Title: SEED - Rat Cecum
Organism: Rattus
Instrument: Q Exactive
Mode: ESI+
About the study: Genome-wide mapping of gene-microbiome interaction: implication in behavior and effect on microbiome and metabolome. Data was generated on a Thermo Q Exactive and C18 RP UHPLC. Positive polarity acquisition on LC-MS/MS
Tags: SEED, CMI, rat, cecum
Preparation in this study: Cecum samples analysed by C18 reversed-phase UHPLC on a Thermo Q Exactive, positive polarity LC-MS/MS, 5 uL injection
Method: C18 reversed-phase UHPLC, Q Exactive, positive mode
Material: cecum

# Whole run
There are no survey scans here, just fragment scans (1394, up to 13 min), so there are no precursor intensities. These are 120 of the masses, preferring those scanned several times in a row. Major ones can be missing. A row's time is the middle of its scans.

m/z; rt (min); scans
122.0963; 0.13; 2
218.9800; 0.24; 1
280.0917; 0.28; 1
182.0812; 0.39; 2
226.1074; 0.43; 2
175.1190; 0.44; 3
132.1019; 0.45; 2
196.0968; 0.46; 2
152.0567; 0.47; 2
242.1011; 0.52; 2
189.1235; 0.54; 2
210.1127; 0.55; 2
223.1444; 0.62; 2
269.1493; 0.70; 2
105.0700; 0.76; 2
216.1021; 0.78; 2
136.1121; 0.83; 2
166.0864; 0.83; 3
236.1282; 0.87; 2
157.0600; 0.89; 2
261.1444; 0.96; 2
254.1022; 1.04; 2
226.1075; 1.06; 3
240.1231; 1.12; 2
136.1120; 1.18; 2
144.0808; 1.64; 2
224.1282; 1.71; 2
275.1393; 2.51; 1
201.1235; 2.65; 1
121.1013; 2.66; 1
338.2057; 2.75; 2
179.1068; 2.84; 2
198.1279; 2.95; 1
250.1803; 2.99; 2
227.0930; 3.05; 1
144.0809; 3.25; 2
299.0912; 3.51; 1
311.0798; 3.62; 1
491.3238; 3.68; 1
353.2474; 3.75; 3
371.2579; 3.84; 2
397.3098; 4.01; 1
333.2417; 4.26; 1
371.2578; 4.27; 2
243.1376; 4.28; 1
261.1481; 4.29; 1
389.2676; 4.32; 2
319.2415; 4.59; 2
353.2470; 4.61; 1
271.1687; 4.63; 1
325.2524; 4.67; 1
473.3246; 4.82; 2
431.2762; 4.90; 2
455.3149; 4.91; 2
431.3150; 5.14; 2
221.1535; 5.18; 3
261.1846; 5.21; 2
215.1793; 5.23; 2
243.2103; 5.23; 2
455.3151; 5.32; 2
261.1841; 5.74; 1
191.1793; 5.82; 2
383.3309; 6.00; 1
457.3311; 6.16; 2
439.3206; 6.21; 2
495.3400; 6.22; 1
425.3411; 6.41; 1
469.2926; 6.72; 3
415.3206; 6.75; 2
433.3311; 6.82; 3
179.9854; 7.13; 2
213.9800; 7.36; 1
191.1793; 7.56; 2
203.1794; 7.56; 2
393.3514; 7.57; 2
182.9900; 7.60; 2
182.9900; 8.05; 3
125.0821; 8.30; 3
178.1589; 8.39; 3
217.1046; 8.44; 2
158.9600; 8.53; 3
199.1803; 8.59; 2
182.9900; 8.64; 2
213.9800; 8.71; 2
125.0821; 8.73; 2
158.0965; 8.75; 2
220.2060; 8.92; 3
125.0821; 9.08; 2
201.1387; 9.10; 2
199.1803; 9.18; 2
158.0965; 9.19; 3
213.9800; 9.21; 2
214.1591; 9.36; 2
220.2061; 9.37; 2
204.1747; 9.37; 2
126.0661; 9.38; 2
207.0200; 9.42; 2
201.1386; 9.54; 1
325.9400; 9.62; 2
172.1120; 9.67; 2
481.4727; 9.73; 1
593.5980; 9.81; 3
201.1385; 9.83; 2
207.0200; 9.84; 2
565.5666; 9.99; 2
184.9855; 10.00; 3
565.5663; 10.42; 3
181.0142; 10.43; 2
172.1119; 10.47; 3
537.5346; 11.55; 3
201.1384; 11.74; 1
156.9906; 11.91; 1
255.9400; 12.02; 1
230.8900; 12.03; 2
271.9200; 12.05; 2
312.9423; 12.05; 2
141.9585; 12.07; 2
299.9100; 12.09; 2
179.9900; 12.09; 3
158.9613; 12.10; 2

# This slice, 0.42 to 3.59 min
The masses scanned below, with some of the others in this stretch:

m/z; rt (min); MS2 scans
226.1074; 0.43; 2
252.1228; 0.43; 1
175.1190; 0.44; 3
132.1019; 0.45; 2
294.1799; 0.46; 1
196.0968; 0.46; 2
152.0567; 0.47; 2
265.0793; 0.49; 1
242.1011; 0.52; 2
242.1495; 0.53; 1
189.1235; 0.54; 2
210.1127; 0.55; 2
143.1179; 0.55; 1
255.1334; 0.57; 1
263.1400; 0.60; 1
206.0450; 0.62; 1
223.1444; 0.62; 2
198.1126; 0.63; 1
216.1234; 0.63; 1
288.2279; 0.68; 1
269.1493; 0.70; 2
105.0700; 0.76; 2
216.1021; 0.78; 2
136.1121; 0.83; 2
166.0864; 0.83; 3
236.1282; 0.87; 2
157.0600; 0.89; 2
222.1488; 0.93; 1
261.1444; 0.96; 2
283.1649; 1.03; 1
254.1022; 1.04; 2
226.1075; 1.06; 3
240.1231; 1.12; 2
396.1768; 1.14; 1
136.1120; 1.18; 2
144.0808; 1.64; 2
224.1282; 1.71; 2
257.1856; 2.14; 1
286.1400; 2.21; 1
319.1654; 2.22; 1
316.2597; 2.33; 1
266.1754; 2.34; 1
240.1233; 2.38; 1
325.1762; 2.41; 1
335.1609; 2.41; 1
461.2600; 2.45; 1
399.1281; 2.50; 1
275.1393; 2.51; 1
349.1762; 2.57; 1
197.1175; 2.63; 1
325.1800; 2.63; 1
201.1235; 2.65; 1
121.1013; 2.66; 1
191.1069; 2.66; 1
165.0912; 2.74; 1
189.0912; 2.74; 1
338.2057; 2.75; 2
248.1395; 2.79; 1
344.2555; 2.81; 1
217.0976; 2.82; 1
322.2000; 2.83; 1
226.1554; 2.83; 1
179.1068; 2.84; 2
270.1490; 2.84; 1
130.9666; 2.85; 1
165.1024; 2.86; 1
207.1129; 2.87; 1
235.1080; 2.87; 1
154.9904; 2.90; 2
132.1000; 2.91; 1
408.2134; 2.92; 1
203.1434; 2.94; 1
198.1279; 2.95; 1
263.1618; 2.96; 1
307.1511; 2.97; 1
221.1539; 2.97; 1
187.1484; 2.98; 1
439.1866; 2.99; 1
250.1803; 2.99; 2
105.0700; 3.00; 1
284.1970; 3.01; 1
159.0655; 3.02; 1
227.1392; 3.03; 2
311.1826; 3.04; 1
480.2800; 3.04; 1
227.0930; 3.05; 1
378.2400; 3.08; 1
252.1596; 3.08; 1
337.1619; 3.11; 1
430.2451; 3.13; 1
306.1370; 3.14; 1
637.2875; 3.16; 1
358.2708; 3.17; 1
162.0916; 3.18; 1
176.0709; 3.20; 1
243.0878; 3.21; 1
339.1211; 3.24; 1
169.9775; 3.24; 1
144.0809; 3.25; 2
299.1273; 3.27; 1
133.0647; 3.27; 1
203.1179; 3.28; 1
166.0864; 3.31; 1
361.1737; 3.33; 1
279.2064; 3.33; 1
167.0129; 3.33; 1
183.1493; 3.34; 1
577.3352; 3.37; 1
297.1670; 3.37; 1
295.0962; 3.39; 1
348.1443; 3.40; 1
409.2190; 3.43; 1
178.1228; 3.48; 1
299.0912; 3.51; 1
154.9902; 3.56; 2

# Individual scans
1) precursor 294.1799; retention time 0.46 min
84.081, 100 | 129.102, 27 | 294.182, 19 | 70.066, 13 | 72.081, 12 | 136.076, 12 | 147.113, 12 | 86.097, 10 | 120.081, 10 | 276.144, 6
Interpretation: Tentatively Lysylphenylalanine, NCCCCC(N)C(=O)NC(Cc1ccccc1)C(=O)O or a related isomer (C15H23N3O3, [M+H]+). Estimated probability 0.59. Class: Carboxylic acids and derivatives.
Peaks: 70.066 C4H8N+; 72.081 C4H10N+; 84.081 C5H10N+; 86.097 C5H12N+; 120.081 C8H10N+; 129.102 C6H13N2O+; 136.076 C8H10NO+; 147.113 C6H15N2O2+; 294.182 C15H24N3O3+ precursor

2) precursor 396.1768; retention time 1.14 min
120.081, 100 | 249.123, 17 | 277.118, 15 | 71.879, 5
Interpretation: Tentative composition C18H26N3O7+. Estimated probability 0.74.
Peaks: 120.081 C8H10N+; 249.123 C13H17N2O3+; 277.118 C14H17N2O4+
Structure candidates for C18H25N3O7 [M+H]+, most likely first: Phe-Glu-Thr, CC(O)C(NC(=O)C(CCC(=O)O)NC(=O)C(N)Cc1ccccc1)C(=O)O, p=0.14; none of these, p=0.86

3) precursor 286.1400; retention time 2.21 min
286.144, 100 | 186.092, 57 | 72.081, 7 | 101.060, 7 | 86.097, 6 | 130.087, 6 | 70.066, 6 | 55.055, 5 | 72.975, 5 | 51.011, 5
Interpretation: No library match. Formula: undetermined. Low-mass fragments fit 130.087 C6H12NO2+, 101.060 C5H9O2+, 86.097 C5H12N+, 72.081 C4H10N+, 70.066 C4H8N+, 55.055 C4H7+.

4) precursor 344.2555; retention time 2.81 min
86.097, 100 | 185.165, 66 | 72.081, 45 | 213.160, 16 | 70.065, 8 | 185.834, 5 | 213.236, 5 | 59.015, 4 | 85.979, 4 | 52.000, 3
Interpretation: Ion C17H34N3O4+, likely [M+H]+ of C17H33N3O4; structure open. Estimated probability 0.98. Class: Polypeptides.
Peaks: 70.065 C4H8N+; 72.081 C4H10N+; 86.097 C5H12N+; 185.165 C10H21N2O+; 213.160 C11H21N2O2+
Structure candidates for C17H33N3O4 [M+H]+, most likely first: Val-Ile-Ile, CCC(C)C(NC(=O)C(NC(=O)C(N)C(C)C)C(C)CC)C(=O)O, p=0.06; Val-Ile-Leu, CCC(C)C(NC(=O)C(N)C(C)C)C(=O)NC(CC(C)C)C(=O)O, p=0.04; Val-Leu-Ile, CCC(C)C(NC(=O)C(CC(C)C)NC(=O)C(N)C(C)C)C(=O)O, p=0.03; none of these, p=0.87

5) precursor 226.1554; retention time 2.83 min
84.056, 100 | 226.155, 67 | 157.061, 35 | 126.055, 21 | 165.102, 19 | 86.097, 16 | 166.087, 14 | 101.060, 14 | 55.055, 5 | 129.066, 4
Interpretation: Ion C11H20N3O2+, likely [M+H]+ of C11H19N3O2; structure open. A better scan would help confirm this. Estimated probability 0.74.
Peaks: 55.055 C4H7+; 84.056 C3H6N3+; 86.097 C5H12N+; 101.060 C5H9O2+; 126.055 C6H8NO2+; 129.066 C5H9N2O2+ loss of C6H11N; 165.102 C9H13N2O+ loss of C2H7NO; 166.087 C9H12NO2+ loss of C2H8N2; 226.155 C11H20N3O2+ precursor

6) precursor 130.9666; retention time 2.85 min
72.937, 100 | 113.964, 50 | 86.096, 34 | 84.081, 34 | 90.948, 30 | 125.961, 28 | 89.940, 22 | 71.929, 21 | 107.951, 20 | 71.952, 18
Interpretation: Reads as inorganic or metal-containing ion. Estimated probability 0.80.

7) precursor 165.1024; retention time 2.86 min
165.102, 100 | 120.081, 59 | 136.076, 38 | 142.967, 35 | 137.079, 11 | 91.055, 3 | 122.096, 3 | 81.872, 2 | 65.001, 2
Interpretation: Tentative composition C9H13N2O+. Estimated probability 0.87.
Peaks: 91.055 C7H7+ loss of C2H6N2O; 120.081 C8H10N+ loss of CH3NO; 122.096 C8H12N+ loss of HNCO; 136.076 C8H10NO+ loss of CH3N; 165.102 C9H13N2O+ precursor
Structure candidates for C9H12N2O [M+H]+, most likely first: NC(=O)C(N)Cc1ccccc1, p=0.21; Kynuramine, NCCC(=O)c1ccccc1N, p=0.05; none of these, p=0.74

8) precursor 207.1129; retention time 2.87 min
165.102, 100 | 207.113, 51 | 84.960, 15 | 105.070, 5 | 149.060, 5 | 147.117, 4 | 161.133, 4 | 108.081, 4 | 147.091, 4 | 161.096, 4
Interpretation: Ion C11H15N2O2+, likely [M+H]+ of C11H14N2O2; structure open. Estimated probability 0.70.
Peaks: 105.070 C8H9+; 108.081 C7H10N+ loss of C4H5NO2; 147.091 C9H11N2+ loss of C2H4O2; 149.060 C9H9O2+ loss of C2H6N2; 165.102 C9H13N2O+ loss of C2H2O; 207.113 C11H15N2O2+ precursor

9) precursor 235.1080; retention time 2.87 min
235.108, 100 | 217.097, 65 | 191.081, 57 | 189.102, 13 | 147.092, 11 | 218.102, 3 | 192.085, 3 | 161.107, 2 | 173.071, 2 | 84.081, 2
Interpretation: [M+H]+ of C12H14N2O3; best candidate, uncertain: 4-(2-hydroxyethyl)-6,7-dimethyl-1H-quinoxaline-2,3-dione, Cc1cc2[nH]c(=O)c(=O)n(CCO)c2cc1C. Estimated probability 0.56.
Peaks: 147.092 C9H11N2+ loss of C3H4O3; 189.102 C11H13N2O+ loss of CH2O2; 191.081 C10H11N2O2+ loss of C2H4O; 217.097 C12H13N2O2+ loss of H2O; 235.108 C12H15N2O3+ precursor
Structure candidates for C12H14N2O3 [M+H]+, most likely first: 4-(2-hydroxyethyl)-6,7-dimethyl-1H-quinoxaline-2,3-dione, Cc1cc2[nH]c(=O)c(=O)n(CCO)c2cc1C, p=0.56; none of these, p=0.44

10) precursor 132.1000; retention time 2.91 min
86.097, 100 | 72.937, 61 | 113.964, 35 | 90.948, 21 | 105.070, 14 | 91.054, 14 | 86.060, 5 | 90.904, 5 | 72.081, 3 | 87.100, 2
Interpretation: Ion C6H14NO2+, likely [M+H]+ of C6H13NO2; structure open. Some main peaks are unassigned, so the spectrum may be mixed.

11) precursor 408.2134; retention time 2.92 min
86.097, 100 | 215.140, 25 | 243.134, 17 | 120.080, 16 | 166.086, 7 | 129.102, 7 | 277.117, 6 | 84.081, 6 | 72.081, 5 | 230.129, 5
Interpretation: Tentatively Ile-Glu-Phe, CCC(C)C(N)C(=O)NC(CCC(=O)O)C(=O)NC(Cc1ccccc1)C(=O)O or a related isomer (C20H29N3O6, [M+H]+). Estimated probability 0.52.
Peaks: 72.081 C4H10N+; 84.081 C5H10N+; 86.097 C5H12N+; 120.080 C8H10N+; 129.102 C6H13N2O+; 166.086 C9H12NO2+; 215.140 C10H19N2O3+; 230.129 C13H16N3O+; 243.134 C11H19N2O4+
Structure candidates for C20H29N3O6 [M+H]+, most likely first: Ile-Glu-Phe, CCC(C)C(N)C(=O)NC(CCC(=O)O)C(=O)NC(Cc1ccccc1)C(=O)O, p=0.34; Leu-Glu-Phe, CC(C)CC(N)C(=O)NC(CCC(=O)O)C(=O)NC(Cc1ccccc1)C(=O)O, p=0.09; Glu-Ile-Phe, CCC(C)C(NC(=O)C(N)CCC(=O)O)C(=O)NC(Cc1ccccc1)C(=O)O, p=0.04; none of these, p=0.53

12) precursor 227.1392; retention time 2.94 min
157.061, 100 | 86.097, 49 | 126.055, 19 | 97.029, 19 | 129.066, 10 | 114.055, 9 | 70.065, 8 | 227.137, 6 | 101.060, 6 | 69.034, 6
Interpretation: [M+H]+ of C11H18N2O3; best candidate, uncertain: pentobarbital, CCCC(C)C1(CC)C(=O)NC(=O)NC1=O. Estimated probability 0.61.
Peaks: 69.034 C4H5O+; 70.065 C4H8N+; 86.097 C5H12N+; 97.029 C5H5O2+; 101.060 C5H9O2+; 114.055 C5H8NO2+; 126.055 C6H8NO2+; 129.066 C5H9N2O2+ loss of C6H10O; 157.061 C6H9N2O3+ loss of C5H10; 227.137 C11H19N2O3+ precursor
Structure candidates for C11H18N2O3 [M+H]+, most likely first: pentobarbital, CCCC(C)C1(CC)C(=O)NC(=O)NC1=O, p=0.61; Amobarbital, CCC1(CCC(C)C)C(=O)N=C(O)NC1=O, p=0.14; 5-ethyl-5-pentan-3-yl-1,3-diazinane-2,4,6-trione, CCC(CC)C1(CC)C(=O)NC(=O)NC1=O, p=0.08; none of these, p=0.17

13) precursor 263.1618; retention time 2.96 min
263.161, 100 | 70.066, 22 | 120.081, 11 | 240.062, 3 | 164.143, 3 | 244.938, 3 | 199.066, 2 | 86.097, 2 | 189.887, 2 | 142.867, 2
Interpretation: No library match. Formula: undetermined. Low-mass fragments fit 86.097 C5H12N+, 70.066 C4H8N+.

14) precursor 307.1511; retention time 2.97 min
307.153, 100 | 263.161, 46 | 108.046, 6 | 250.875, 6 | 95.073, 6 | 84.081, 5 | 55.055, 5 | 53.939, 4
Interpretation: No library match. Formula: undetermined. Precursor loses CO2 to 263.161. Low-mass fragments fit 84.081 C5H10N+.

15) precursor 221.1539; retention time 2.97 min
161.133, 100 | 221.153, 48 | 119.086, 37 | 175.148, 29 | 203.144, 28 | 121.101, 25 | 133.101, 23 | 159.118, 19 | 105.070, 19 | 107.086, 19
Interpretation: Ion C14H21O2+, likely [M+H]+ of C14H20O2; structure open. Estimated probability 0.84.
Peaks: 105.070 C8H9+; 107.086 C8H11+; 119.086 C9H11+; 121.101 C9H13+; 133.101 C10H13+ loss of C4H8O2; 159.118 C12H15+ loss of C2H6O2; 161.133 C12H17+ loss of C2H4O2; 175.148 C13H19+ loss of CH2O2; 221.153 C14H21O2+ precursor

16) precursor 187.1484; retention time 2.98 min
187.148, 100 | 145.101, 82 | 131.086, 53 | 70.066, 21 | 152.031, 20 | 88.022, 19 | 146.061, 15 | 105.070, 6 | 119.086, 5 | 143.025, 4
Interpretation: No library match. Formula: undetermined. Precursor loses C3H6 to 145.101, C4H8 to 131.086. Low-mass fragments fit 145.101 C11H13+, 131.086 C10H11+, 119.086 C9H11+, 105.070 C8H9+.

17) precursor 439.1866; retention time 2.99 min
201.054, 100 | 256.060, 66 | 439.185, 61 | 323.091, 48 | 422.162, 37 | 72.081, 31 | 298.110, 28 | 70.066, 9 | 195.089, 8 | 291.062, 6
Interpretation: Ion C24H27N2O6+, likely [M+H]+ of C24H26N2O6; structure open. Estimated probability 0.85.
Peaks: 70.066 C4H8N+; 72.081 C4H10N+; 201.054 C12H9O3+; 256.060 C14H10NO4+; 291.062 C13H11N2O6+; 323.091 C19H15O5+; 439.185 C24H27N2O6+ precursor

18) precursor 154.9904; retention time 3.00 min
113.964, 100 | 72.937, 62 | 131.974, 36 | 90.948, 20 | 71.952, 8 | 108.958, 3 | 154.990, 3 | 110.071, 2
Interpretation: Reads as inorganic or metal-containing ion. Estimated probability 0.80.

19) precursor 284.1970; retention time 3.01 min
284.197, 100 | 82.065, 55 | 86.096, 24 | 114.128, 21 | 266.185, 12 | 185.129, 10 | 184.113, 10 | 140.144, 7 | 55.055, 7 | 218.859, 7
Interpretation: Tentative composition C14H26N3O3+. A better scan would help confirm this. Estimated probability 0.70.
Peaks: 55.055 C4H7+; 82.065 C5H8N+; 86.096 C5H12N+; 114.128 C7H16N+; 140.144 C9H18N+; 185.129 C9H17N2O2+ loss of C5H9NO; 266.185 C14H24N3O2+ loss of H2O; 284.197 C14H26N3O3+ precursor

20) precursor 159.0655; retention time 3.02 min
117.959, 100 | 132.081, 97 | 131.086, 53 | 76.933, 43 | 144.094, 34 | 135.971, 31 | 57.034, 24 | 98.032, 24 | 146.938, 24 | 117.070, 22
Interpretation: Tentative composition C7H11O4+. A better scan would help confirm this.

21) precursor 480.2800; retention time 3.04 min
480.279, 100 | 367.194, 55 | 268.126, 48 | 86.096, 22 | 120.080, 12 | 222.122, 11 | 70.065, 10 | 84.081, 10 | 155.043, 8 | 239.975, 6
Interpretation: Ion C21H39N5NaO6+, likely [M+Na]+ of C21H39N5O6; structure open. Estimated probability 0.84.
Peaks: 70.065 C4H8N+; 84.081 C5H10N+; 86.096 C5H12N+; 120.080 C8H10N+; 155.043 C4H8N2NaO3+; 222.122 C9H17N3NaO2+; 367.194 C15H28N4NaO5+; 480.279 C21H39N5NaO6+ precursor

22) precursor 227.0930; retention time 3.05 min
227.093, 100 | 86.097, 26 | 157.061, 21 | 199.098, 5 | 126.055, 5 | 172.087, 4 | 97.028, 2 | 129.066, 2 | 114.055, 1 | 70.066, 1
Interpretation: Tentative composition C12H11N4O+. The call may need more than this one scan.

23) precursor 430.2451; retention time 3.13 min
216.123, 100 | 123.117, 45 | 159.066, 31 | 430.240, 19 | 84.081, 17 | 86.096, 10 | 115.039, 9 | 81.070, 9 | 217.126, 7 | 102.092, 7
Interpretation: [M+H]+ of C21H35NO8, probably COC(=O)CCC(=O)OCCN1C(C)(C)CC(OC(=O)CCC(=O)OC)CC1(C)C. Estimated probability 0.76.
Peaks: 81.070 C6H9+; 84.081 C5H10N+ tetrahydropyridinium (piperidine type); 86.096 C5H12N+; 102.092 C5H12NO+; 115.039 C5H7O3+; 123.117 C9H15+; 159.066 C7H11O4+; 216.123 C10H18NO4+; 430.240 C21H36NO8+ precursor
Structure candidates for C21H35NO8 [M+H]+, most likely first: COC(=O)CCC(=O)OCCN1C(C)(C)CC(OC(=O)CCC(=O)OC)CC1(C)C, p=0.76; none of these, p=0.24

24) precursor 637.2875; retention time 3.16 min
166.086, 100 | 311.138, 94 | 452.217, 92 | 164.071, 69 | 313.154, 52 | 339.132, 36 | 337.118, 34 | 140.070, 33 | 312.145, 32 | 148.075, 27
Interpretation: Tentative composition C33H41N4O9+. A better scan would help confirm this. Estimated probability 0.67.
Peaks: 140.070 C7H10NO2+; 148.075 C9H10NO+; 164.071 C9H10NO2+; 166.086 C9H12NO2+; 311.138 C18H19N2O3+; 312.145 C15H22NO6+; 313.154 C18H21N2O3+; 337.118 C19H17N2O4+; 339.132 C19H19N2O4+; 452.217 C25H30N3O5+

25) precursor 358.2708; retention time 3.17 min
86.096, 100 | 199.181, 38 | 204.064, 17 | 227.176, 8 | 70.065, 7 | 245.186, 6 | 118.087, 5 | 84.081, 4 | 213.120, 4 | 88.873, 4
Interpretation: Ion C18H36N3O4+, likely [M+H]+ of C18H35N3O4; structure open. Estimated probability 0.97.
Peaks: 70.065 C4H8N+; 86.096 C5H12N+; 118.087 C5H12NO2+; 199.181 C11H23N2O+; 227.176 C12H23N2O2+; 245.186 C12H25N2O3+
Structure candidates for C18H35N3O4 [M+H]+, most likely first: Leu-leu-leu, CC(C)CC(N)C(=O)NC(CC(C)C)C(=O)NC(CC(C)C)C(=O)O, p=0.15; Ile-Ile-Ile, CCC(C)C(N)C(=O)NC(C(=O)NC(C(=O)O)C(C)CC)C(C)CC, p=0.04; none of these, p=0.81

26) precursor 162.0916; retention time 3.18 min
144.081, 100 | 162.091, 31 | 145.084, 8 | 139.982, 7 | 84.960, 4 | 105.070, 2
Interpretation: [M+H]+ of C10H11NO, probably Indole-3-ethanol, OCCc1c[nH]c2ccccc12. Estimated probability 0.73. Class: Indoles and derivatives.
Peaks: 144.081 C10H10N+ loss of H2O; 162.091 C10H12NO+ precursor
Structure candidates for C10H11NO [M+H]+, most likely first: Indole-3-ethanol, OCCc1c[nH]c2ccccc12, p=0.73; none of these, p=0.27

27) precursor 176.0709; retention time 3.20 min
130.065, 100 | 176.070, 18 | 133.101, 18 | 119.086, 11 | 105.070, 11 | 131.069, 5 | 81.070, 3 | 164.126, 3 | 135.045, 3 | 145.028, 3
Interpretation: [M+H]+ of C10H9NO2, probably Indole-3-acetic acid, O=C(O)Cc1c[nH]c2ccccc12. Estimated probability 0.75. Class: Indoles and derivatives.
Peaks: 105.070 C8H9+ loss of C2HNO2; 130.065 C9H8N+ indolylmethyl (quinolinium); 176.070 C10H10NO2+ precursor
Structure candidates for C10H9NO2 [M+H]+, most likely first: Indole-3-acetic acid, O=C(O)Cc1c[nH]c2ccccc12, p=0.75; none of these, p=0.25

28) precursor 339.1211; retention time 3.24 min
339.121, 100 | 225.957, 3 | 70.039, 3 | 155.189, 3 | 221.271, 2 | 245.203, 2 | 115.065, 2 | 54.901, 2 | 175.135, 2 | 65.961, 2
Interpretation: Tentative composition C18H20NaO5+. Another ion of the same compound would help confirm this.

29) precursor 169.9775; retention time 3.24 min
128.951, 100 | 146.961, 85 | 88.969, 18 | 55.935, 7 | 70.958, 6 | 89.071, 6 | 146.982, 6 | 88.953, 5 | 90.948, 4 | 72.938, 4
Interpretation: Reads as inorganic or metal-containing ion. Estimated probability 0.80.

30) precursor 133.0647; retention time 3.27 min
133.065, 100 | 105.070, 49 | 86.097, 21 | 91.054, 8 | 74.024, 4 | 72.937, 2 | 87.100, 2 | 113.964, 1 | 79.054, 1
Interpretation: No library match. Formula: undetermined. Precursor loses CO to 105.070, C2H2O to 91.054. Low-mass fragments fit 105.070 C8H9+, 91.054 C7H7+, 86.097 C5H12N+.

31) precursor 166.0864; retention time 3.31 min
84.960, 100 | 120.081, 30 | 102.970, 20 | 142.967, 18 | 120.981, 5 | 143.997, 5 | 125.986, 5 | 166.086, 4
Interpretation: Ion formula C9H12NO2+; adduct and structure open. Some main peaks are unassigned, so the spectrum may be mixed.

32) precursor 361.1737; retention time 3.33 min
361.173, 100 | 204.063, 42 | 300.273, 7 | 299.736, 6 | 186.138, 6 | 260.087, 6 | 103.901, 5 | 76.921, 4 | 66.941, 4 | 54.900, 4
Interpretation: Ion formula C17H26N2NaO5+; adduct and structure open. A better scan would help confirm this. Estimated probability 0.90.
Peaks: 204.063 C9H11NNaO3+; 361.173 C17H26N2NaO5+ precursor

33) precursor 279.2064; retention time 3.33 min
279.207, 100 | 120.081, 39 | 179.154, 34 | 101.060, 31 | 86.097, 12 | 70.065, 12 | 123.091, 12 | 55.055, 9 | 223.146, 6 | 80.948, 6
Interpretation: Tentative composition C16H27N2O2+. Estimated probability 0.84.
Peaks: 55.055 C4H7+; 70.065 C4H8N+; 86.097 C5H12N+; 101.060 C5H9O2+; 120.081 C8H10N+; 123.091 C7H11N2+; 179.154 C11H19N2+; 279.207 C16H27N2O2+ precursor

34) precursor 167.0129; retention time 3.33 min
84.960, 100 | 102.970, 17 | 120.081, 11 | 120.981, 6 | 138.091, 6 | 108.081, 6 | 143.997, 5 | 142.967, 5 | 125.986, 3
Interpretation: Likely calcium adduct ion: CaC5H7N2O2+. Estimated probability 0.86.

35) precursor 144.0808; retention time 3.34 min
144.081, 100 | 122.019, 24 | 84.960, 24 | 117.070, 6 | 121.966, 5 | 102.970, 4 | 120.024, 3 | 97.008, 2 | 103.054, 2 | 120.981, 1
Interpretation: Ion formula C10H10N+; adduct and structure open. Possibly formed in the source.

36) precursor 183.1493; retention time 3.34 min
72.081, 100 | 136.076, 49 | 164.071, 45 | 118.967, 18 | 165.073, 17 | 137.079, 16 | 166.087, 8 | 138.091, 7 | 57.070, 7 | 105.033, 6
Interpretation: Ion formula C10H19N2O+; adduct and structure open. Some main peaks are unassigned, so the spectrum may be mixed.

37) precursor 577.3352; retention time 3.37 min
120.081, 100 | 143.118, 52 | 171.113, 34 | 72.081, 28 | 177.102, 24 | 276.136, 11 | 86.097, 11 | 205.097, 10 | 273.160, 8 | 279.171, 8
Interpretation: Ion C28H45N6O7+, likely [M+H]+ of C28H44N6O7; structure open. Estimated probability 0.87.
Peaks: 72.081 C4H10N+; 86.097 C5H12N+; 120.081 C8H10N+; 143.118 C7H15N2O+; 171.113 C8H15N2O2+; 177.102 C10H13N2O+; 205.097 C11H13N2O2+; 273.160 C16H21N2O2+; 279.171 C15H23N2O3+

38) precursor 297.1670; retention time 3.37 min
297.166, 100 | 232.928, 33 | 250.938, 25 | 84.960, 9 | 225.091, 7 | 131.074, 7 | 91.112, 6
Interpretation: Reads as inorganic or metal-containing ion. Estimated probability 0.80.

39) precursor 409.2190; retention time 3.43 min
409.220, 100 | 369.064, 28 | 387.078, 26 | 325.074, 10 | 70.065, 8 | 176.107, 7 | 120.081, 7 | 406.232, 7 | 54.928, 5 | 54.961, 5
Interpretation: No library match. Formula: undetermined. Low-mass fragments fit 120.081 C8H10N+, 70.065 C4H8N+.

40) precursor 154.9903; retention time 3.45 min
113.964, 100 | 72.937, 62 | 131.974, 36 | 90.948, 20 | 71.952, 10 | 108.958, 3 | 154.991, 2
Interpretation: Reads as inorganic or metal-containing ion. Estimated probability 0.80.

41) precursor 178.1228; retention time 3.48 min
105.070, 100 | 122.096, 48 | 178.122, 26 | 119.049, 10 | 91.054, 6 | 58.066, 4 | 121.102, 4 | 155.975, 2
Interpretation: [M+H]+ of C11H15NO, probably N-Phenethylpropionamide, CCC(=O)NCCc1ccccc1. Estimated probability 0.76. Class: Benzene and substituted derivatives.
Peaks: 91.054 C7H7+ benzyl/tropylium; 105.070 C8H9+ loss of C3H7NO; 119.049 C8H7O+ loss of C3H9N; 122.096 C8H12N+ loss of C3H4O; 178.122 C11H16NO+ precursor
Structure candidates for C11H15NO [M+H]+, most likely first: N-Phenethylpropionamide, CCC(=O)NCCc1ccccc1, p=0.76; none of these, p=0.24

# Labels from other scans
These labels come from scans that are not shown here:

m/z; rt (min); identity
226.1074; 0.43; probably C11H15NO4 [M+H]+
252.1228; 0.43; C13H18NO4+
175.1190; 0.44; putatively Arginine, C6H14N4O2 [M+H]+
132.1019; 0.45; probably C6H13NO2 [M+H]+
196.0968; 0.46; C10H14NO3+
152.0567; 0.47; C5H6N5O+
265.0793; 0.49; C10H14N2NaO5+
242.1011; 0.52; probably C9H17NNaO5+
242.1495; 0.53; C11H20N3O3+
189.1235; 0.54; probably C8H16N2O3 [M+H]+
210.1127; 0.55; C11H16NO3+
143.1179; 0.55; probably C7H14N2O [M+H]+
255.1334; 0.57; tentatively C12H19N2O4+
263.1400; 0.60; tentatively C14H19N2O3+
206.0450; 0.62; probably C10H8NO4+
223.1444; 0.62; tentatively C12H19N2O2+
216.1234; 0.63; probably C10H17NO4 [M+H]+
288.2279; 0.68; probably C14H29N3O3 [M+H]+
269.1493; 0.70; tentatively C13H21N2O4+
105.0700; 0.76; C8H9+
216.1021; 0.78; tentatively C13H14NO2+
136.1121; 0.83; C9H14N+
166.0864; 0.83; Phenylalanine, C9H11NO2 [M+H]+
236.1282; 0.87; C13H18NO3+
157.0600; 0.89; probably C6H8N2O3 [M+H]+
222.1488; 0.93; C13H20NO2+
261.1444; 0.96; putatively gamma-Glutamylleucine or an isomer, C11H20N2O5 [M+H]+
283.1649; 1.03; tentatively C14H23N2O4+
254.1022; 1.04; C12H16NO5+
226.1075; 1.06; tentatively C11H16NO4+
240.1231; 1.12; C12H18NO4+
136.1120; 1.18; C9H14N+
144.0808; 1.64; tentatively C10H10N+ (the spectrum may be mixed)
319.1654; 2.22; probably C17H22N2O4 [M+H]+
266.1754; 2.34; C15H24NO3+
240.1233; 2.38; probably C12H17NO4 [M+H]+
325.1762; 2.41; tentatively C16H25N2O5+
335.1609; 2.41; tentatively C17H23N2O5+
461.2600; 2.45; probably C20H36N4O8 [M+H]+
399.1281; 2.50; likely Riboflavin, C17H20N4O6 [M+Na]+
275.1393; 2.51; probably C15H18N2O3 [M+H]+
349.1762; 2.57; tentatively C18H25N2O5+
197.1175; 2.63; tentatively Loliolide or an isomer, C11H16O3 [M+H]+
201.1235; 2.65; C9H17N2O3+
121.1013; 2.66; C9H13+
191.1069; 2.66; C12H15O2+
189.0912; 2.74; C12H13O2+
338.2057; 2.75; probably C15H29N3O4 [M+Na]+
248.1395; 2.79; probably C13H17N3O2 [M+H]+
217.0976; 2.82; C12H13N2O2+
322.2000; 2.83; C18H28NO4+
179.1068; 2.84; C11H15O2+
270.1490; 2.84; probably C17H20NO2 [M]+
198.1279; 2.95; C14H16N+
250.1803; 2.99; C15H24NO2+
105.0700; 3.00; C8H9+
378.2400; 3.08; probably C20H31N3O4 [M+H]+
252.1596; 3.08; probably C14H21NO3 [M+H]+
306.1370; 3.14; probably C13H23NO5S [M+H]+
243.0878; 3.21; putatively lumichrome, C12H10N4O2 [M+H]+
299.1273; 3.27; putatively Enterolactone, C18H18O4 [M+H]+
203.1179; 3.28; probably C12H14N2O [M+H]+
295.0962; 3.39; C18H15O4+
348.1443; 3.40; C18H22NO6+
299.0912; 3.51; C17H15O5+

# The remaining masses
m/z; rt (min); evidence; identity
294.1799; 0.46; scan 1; tentatively Lysylphenylalanine or an isomer, C15H23N3O3 [M+H]+
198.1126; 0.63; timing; probably [M+H-H2O]+ of the molecule that gives 216.1234 (C10H17NO4)
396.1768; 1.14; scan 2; tentatively C18H26N3O7+
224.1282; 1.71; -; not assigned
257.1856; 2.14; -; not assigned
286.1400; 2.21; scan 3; not assigned
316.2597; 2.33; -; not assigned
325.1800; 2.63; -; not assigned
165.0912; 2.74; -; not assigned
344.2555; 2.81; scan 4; probably C17H33N3O4 [M+H]+
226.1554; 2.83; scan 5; probably C11H19N3O2 [M+H]+
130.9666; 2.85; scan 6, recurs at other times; probably an inorganic or metal-containing ion (perhaps background, or a peak's tail)
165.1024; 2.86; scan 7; tentatively C9H13N2O+
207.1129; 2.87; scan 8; probably C11H14N2O2 [M+H]+
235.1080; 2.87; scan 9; tentatively 4-(2-hydroxyethyl)-6,7-dimethyl-1H-quinoxaline-2,3-dione, C12H14N2O3 [M+H]+
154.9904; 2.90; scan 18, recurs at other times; probably an inorganic or metal-containing ion (perhaps background, or a peak's tail)
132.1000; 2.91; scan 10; probably C6H13NO2 [M+H]+ (the spectrum may be mixed)
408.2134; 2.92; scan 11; tentatively Ile-Glu-Phe or an isomer, C20H29N3O6 [M+H]+
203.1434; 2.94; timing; probably [M+H-H2O]+ of the molecule that gives 221.1539 (C14H20O2)
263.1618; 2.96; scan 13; not assigned
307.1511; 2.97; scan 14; not assigned
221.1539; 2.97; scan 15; probably C14H20O2 [M+H]+
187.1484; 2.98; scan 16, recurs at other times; not assigned (perhaps background, or a peak's tail)
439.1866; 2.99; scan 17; probably C24H26N2O6 [M+H]+
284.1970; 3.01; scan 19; tentatively C14H26N3O3+
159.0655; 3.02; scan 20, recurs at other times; tentatively C7H11O4+ (perhaps background, or a peak's tail)
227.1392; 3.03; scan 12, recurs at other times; tentatively pentobarbital, C11H18N2O3 [M+H]+ (perhaps background, or a peak's tail)
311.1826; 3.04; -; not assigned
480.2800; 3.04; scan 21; probably C21H39N5O6 [M+Na]+
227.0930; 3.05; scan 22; tentatively C12H11N4O+
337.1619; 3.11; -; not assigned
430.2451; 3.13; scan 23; likely COC(=O)CCC(=O)OCCN1C(C)(C)CC(OC(=O)CCC(=O)OC)CC1(C)C, C21H35NO8 [M+H]+, usually a lab contaminant
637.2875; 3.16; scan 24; tentatively C33H41N4O9+
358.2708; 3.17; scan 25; probably C18H35N3O4 [M+H]+
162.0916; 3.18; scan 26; likely Indole-3-ethanol, C10H11NO [M+H]+
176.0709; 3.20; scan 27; likely Indole-3-acetic acid, C10H9NO2 [M+H]+
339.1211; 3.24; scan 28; tentatively C18H20NaO5+
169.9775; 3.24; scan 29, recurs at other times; probably an inorganic or metal-containing ion (perhaps background, or a peak's tail)
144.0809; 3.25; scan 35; probably C10H10N+
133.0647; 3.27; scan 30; not assigned
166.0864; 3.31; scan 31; probably C9H12NO2+ (the spectrum may be mixed)
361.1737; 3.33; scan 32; probably C17H26N2NaO5+
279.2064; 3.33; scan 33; tentatively C16H27N2O2+
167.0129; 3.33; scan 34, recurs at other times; probably a calcium adduct ion (perhaps background, or a peak's tail)
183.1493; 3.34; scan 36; probably C10H19N2O+ (the spectrum may be mixed)
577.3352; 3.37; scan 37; probably C28H44N6O7 [M+H]+
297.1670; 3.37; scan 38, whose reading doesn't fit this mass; not assigned
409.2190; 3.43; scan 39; not assigned
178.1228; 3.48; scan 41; likely N-Phenethylpropionamide, C11H15NO [M+H]+
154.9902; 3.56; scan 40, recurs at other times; probably an inorganic or metal-containing ion (perhaps background, or a peak's tail)

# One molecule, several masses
- At 0.63 min, 2 masses probably come from one molecule, C10H17NO4: 216.1234 [M+H]+ and 198.1126 [M+H-H2O]+.
- At 2.97 min, 2 masses probably come from one molecule, C14H20O2: 221.1539 [M+H]+ and 203.1434 [M+H-H2O]+.